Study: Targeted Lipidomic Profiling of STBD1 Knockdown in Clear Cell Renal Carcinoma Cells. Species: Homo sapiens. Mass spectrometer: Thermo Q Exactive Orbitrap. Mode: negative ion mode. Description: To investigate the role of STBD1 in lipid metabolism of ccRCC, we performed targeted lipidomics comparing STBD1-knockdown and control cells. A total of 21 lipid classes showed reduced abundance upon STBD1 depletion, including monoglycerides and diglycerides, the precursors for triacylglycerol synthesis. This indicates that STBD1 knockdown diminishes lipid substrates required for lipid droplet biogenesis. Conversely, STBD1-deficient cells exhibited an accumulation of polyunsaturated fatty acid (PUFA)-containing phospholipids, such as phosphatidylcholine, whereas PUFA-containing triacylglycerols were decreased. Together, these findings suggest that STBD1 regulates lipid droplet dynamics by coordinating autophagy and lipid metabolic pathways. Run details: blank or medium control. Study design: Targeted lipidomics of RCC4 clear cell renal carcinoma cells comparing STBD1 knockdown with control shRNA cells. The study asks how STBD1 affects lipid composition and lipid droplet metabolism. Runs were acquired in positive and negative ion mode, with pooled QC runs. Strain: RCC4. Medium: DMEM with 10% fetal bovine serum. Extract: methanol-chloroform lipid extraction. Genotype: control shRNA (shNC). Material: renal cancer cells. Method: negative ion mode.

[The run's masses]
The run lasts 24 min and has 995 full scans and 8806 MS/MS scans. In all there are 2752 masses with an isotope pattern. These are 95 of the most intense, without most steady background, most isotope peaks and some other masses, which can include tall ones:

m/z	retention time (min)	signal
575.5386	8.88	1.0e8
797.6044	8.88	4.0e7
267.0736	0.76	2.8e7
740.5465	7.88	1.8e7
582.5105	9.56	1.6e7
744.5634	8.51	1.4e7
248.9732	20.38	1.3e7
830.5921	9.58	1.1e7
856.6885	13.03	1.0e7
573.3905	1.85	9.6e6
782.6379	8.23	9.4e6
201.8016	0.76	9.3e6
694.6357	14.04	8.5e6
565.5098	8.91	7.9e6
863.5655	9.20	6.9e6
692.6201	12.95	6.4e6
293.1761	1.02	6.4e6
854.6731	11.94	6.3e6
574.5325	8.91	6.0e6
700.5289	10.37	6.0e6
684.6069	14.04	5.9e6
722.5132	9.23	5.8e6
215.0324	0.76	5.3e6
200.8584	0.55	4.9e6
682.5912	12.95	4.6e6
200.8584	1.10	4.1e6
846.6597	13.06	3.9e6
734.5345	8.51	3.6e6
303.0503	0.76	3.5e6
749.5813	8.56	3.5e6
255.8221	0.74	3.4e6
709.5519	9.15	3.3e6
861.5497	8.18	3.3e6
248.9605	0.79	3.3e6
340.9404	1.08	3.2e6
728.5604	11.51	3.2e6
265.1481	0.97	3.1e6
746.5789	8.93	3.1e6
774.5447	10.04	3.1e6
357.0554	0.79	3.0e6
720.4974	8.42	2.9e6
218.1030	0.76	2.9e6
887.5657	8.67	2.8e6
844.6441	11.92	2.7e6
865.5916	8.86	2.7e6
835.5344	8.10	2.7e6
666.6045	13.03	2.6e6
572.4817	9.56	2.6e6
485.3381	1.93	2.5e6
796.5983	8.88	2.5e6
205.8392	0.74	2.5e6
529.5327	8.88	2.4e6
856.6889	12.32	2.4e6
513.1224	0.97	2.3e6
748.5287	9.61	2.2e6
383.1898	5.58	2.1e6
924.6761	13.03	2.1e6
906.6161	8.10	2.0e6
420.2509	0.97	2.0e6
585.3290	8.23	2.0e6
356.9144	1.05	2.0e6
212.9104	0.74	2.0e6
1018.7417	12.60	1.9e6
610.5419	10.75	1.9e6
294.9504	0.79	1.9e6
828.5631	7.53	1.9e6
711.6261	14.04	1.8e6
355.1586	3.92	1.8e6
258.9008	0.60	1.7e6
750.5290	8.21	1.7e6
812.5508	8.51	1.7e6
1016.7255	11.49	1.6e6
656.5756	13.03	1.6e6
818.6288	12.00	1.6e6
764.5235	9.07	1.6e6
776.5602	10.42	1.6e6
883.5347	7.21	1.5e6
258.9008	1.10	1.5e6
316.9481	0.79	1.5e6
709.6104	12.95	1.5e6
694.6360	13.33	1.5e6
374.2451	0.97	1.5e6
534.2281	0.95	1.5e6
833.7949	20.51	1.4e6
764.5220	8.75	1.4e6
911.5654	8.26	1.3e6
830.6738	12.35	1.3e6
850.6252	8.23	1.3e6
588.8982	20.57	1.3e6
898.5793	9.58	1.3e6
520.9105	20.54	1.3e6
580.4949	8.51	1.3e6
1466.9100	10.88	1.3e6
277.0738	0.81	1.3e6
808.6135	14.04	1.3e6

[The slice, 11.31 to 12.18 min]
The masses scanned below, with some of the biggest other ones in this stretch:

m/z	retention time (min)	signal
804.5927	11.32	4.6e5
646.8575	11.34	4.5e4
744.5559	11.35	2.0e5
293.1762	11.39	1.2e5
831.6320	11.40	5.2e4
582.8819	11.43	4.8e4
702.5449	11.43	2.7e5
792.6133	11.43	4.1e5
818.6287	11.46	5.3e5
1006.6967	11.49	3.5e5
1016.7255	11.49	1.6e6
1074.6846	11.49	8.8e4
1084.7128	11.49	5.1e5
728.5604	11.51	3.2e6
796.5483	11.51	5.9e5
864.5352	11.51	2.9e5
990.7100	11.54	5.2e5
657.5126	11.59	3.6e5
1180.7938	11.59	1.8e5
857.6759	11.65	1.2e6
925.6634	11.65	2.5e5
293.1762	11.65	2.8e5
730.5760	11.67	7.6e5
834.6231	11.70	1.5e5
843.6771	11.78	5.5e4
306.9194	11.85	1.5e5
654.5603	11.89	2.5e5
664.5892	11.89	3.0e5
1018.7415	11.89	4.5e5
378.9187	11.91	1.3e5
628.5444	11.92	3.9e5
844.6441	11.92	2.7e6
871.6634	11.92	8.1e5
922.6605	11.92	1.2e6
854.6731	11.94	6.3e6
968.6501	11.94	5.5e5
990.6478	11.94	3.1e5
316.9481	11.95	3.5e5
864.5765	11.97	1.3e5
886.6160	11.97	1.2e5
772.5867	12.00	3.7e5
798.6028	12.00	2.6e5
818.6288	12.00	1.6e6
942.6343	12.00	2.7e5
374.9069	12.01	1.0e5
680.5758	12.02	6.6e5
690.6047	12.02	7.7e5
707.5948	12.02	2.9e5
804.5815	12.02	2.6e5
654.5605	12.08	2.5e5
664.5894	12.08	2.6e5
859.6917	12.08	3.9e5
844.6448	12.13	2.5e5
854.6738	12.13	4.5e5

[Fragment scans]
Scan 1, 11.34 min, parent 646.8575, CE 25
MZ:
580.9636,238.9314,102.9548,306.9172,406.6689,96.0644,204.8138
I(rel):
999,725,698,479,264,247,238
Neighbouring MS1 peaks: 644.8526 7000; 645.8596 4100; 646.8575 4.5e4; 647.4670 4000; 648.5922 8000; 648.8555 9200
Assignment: Reads as inorganic or metal-containing ion. Confidence 0.65.

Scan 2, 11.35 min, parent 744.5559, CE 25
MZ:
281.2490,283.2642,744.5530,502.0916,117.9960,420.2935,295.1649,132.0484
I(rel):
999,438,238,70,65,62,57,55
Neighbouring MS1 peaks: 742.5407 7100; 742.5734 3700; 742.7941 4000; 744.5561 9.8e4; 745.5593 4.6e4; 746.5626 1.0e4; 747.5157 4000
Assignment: The ion is C41H79NO8P-. Confidence 0.92. Class: Glycerophospholipids.

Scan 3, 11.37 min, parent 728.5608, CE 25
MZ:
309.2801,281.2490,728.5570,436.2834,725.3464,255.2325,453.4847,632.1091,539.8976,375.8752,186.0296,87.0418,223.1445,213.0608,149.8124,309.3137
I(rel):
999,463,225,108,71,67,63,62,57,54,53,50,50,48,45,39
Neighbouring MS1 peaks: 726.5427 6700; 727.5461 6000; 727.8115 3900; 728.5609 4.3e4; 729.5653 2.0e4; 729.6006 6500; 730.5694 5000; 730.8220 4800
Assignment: Lipid PE O-36:2 (C41H80NO7P, [M-H]-); chains and positions are not fixed. Confidence 0.93.

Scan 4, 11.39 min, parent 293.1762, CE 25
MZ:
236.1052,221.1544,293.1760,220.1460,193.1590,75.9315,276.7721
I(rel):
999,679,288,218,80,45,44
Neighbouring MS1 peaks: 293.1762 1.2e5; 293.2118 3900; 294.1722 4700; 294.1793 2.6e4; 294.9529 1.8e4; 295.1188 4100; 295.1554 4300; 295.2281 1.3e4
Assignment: Ion C17H25O4-, likely [M-H]- of C17H26O4; structure open. Confidence 0.98.
Chance of each structure for C17H26O4 [M-H]-:
  CC(C)(C)C1=CC(O)(CCC(=O)O)C=C(C(C)(C)C)C1=O: 0.37
  CCOC(=O)C1=CC(O)(C(C)(C)C)C(=O)C(C(C)(C)C)=C1: 0.04
  (3,5-ditert-butyl-4-hydroxyphenyl) 3-hydroxypropanoate, CC(C)(C)c1cc(OC(=O)CCO)cc(C(C)(C)C)c1O: 0.04
  other: 0.55

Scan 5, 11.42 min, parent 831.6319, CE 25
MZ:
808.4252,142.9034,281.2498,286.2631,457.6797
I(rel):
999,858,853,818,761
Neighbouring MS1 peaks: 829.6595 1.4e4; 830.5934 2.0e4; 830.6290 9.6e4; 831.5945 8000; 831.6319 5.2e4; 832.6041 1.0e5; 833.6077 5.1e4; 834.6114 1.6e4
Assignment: Best ion formula, uncertain: C46H89NO9P-. What was isolated is the M+1 isotope of that ion.

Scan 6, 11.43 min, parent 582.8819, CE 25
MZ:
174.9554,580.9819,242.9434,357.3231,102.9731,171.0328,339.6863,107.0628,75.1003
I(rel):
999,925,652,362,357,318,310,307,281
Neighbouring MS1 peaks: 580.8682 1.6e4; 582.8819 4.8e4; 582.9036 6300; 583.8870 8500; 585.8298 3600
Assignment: Reads as inorganic or metal-containing ion. Confidence 0.65.

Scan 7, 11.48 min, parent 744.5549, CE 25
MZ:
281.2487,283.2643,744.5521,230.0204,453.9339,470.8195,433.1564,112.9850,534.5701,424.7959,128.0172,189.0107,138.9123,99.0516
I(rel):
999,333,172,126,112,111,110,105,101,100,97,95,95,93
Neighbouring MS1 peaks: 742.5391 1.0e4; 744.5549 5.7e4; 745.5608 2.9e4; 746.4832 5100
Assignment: Ion C41H79NO8P-, likely [M-H]- of C41H80NO8P; structure open. Confidence 1.00. Class: Glycerophospholipids.

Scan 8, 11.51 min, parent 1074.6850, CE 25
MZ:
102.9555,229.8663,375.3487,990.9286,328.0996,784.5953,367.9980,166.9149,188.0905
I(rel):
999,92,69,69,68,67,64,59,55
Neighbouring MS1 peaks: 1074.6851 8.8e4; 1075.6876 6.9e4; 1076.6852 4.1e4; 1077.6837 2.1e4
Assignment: Best ion formula, uncertain: C55H102ClNNaO15-. This ion alone may not settle the call.

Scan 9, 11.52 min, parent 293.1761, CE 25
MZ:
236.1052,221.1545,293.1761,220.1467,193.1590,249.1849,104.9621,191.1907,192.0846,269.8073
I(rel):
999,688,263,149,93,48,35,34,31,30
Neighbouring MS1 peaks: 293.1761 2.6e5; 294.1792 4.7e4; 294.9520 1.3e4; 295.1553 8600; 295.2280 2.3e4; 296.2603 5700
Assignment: Ion C17H25O4-, likely [M-H]- of C17H26O4; structure open. Confidence 0.98.
Chance of each structure for C17H26O4 [M-H]-:
  CC(C)(C)C1=CC(O)(CCC(=O)O)C=C(C(C)(C)C)C1=O: 0.36
  CCOC(=O)C1=CC(O)(C(C)(C)C)C(=O)C(C(C)(C)C)=C1: 0.04
  (3,5-ditert-butyl-4-hydroxyphenyl) 3-hydroxypropanoate, CC(C)(C)c1cc(OC(=O)CCO)cc(C(C)(C)C)c1O: 0.04
  other: 0.56

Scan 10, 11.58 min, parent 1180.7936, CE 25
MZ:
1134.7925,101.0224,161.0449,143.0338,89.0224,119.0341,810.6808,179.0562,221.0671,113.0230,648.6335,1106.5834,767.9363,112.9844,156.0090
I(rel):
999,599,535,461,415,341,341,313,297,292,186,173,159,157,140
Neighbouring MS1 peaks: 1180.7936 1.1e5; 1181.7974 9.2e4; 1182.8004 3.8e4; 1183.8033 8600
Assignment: The ion is C61H114NO20-.

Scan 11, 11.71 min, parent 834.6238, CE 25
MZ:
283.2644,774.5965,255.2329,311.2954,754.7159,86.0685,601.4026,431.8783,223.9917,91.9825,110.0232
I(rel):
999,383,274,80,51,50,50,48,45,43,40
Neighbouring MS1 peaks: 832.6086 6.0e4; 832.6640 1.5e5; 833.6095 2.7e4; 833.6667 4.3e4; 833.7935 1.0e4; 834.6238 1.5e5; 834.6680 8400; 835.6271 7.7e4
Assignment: Likely the lipid PC 36:0 (C44H88NO8P, [M+HCOO]-). Confidence 0.83.

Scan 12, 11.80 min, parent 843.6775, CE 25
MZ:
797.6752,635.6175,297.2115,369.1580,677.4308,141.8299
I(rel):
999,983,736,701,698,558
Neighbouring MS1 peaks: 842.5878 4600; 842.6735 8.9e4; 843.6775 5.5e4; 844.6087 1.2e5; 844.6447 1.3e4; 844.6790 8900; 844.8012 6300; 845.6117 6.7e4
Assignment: Best ion formula, uncertain: C48H92NO10-. What was isolated is the M+1 isotope of that ion.

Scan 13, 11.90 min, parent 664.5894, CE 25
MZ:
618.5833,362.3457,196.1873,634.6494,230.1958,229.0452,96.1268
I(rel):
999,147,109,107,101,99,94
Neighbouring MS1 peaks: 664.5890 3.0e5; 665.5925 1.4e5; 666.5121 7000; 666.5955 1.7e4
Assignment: Best ion formula, uncertain: C41H78NO5-. Confidence 0.81.

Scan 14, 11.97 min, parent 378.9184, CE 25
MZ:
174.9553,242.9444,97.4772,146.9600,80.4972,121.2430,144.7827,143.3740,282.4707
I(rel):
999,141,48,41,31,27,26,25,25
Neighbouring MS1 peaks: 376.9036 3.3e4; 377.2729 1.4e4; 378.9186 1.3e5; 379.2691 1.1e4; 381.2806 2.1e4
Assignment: Reads as inorganic or metal-containing ion. Confidence 0.80.

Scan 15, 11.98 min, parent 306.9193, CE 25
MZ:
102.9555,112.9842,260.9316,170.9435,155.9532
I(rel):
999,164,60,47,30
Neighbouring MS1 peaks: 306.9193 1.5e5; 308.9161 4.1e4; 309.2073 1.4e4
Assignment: Reads as inorganic or metal-containing ion. Confidence 0.80.

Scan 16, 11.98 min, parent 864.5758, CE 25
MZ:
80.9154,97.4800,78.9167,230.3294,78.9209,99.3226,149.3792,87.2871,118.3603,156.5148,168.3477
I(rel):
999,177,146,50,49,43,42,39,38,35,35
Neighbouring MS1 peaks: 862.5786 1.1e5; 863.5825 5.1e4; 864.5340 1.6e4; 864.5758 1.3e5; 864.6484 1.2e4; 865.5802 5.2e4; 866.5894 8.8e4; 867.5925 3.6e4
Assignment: Best ion formula, uncertain: C48H83NO10P-. Much of the strong signal is not assigned to this ion.

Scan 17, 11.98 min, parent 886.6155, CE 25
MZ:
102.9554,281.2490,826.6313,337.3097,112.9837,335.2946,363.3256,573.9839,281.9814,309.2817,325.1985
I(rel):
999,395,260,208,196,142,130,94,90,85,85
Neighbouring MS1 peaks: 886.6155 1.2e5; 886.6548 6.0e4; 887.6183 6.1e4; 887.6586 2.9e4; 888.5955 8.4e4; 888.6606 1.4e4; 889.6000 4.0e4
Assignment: Best ion formula, uncertain: C46H90NNaO11P-. This ion alone may not settle the call.

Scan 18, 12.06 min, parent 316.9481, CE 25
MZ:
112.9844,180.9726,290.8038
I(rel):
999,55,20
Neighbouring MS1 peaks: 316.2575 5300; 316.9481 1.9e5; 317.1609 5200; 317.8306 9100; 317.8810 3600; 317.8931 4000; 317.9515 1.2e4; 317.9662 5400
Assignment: Reads as inorganic or metal-containing ion. Confidence 0.65.

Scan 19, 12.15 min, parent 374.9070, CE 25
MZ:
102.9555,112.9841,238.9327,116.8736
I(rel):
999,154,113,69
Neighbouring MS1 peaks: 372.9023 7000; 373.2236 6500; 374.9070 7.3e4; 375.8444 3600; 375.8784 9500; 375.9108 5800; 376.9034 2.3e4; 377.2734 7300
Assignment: Probably not a sample metabolite as such: salt cluster ion, C5H5O10ClNa5-. This scan alone may not settle the call. Confidence 0.95.

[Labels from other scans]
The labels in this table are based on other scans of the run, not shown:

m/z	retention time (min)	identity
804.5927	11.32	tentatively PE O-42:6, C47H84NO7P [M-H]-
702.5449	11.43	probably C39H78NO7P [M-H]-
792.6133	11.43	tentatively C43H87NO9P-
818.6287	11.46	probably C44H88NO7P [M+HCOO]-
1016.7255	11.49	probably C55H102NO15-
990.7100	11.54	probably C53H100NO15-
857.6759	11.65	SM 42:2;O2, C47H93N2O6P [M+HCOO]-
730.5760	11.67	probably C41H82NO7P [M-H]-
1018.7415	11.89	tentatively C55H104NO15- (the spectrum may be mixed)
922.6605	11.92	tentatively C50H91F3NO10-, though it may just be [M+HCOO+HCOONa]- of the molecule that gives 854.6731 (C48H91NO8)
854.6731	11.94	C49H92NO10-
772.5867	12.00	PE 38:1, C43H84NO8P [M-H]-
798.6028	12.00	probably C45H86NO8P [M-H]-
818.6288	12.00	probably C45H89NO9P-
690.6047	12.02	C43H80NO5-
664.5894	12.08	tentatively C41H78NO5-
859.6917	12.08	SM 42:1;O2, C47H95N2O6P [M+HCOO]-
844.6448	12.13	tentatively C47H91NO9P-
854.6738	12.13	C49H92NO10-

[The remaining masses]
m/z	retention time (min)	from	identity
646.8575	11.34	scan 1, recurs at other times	probably an inorganic or metal-containing ion (perhaps background, or a peak's tail)
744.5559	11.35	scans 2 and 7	probably C41H80NO8P [M-H]-
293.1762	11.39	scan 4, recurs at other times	probably C17H26O4 [M-H]- (perhaps background, or a peak's tail)
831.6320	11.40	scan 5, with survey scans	probably an isotope peak of 830.6293
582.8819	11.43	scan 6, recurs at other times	probably an inorganic or metal-containing ion (perhaps background, or a peak's tail)
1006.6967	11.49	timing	probably [M+Cl]- of the molecule that gives 1016.7255 (C54H101NO13)
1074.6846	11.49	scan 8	tentatively C55H102ClNNaO15-
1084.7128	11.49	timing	probably [M+HCOO+HCOONa]- of the molecule that gives 1016.7255 (C54H101NO13)
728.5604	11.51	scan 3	PE O-36:2, C41H80NO7P [M-H]-
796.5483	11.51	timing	probably [M-H+HCOONa]- of the molecule that gives 728.5604 (PE O-36:2)
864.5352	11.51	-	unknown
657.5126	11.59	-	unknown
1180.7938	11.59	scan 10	probably C61H114NO20-
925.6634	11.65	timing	probably [M+HCOO+HCOONa]- of the molecule that gives 857.6759 (SM 42:2;O2)
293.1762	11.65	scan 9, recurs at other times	probably C17H26O4 [M-H]- (perhaps background, or a peak's tail)
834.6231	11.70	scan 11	likely PC 36:0, C44H88NO8P [M+HCOO]-
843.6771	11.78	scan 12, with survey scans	probably an isotope peak of 842.6739
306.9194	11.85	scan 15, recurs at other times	probably an inorganic or metal-containing ion (perhaps background, or a peak's tail)
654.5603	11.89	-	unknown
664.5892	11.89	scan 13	tentatively C41H78NO5-
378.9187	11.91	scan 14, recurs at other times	probably an inorganic or metal-containing ion (perhaps background, or a peak's tail)
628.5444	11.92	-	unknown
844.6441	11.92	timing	probably [M+Cl]- of the molecule that gives 854.6731 (C48H91NO8)
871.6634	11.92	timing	probably [M+NO3]- of the molecule that gives 854.6731 (C48H91NO8)
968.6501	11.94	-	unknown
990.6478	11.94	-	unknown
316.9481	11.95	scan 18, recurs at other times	probably an inorganic or metal-containing ion (perhaps background, or a peak's tail)
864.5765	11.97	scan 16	tentatively C48H83NO10P- (the spectrum may be mixed)
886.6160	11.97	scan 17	tentatively C46H90NNaO11P-
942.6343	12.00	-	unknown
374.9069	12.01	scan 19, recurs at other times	probably a salt cluster ion (perhaps background, or a peak's tail)
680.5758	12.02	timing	probably [M+Cl]- of the molecule that gives 690.6047 (C42H79NO3)
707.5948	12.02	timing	probably [M+NO3]- of the molecule that gives 690.6047 (C42H79NO3)
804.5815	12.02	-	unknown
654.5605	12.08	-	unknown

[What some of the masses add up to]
- At 11.49 min, 3 masses probably come from one molecule, C54H101NO13: 1016.7255 [M+HCOO]-, 1006.6967 [M+Cl]- and 1084.7128 [M+HCOO+HCOONa]-.
- At 11.51 min, 2 masses probably come from one molecule, PE O-36:2 (C41H80NO7P): 728.5604 [M-H]- and 796.5483 [M-H+HCOONa]-.
- At 11.65 min, 2 masses probably come from one molecule, SM 42:2;O2 (C47H93N2O6P): 857.6759 [M+HCOO]- and 925.6634 [M+HCOO+HCOONa]-.
- At 11.94 min, 3 masses probably come from one molecule, C48H91NO8: 854.6731 [M+HCOO]-, 844.6441 [M+Cl]- and 871.6634 [M+NO3]-.
- At 12.02 min, 3 masses probably come from one molecule, C42H79NO3: 690.6047 [M+HCOO]-, 680.5758 [M+Cl]- and 707.5948 [M+NO3]-.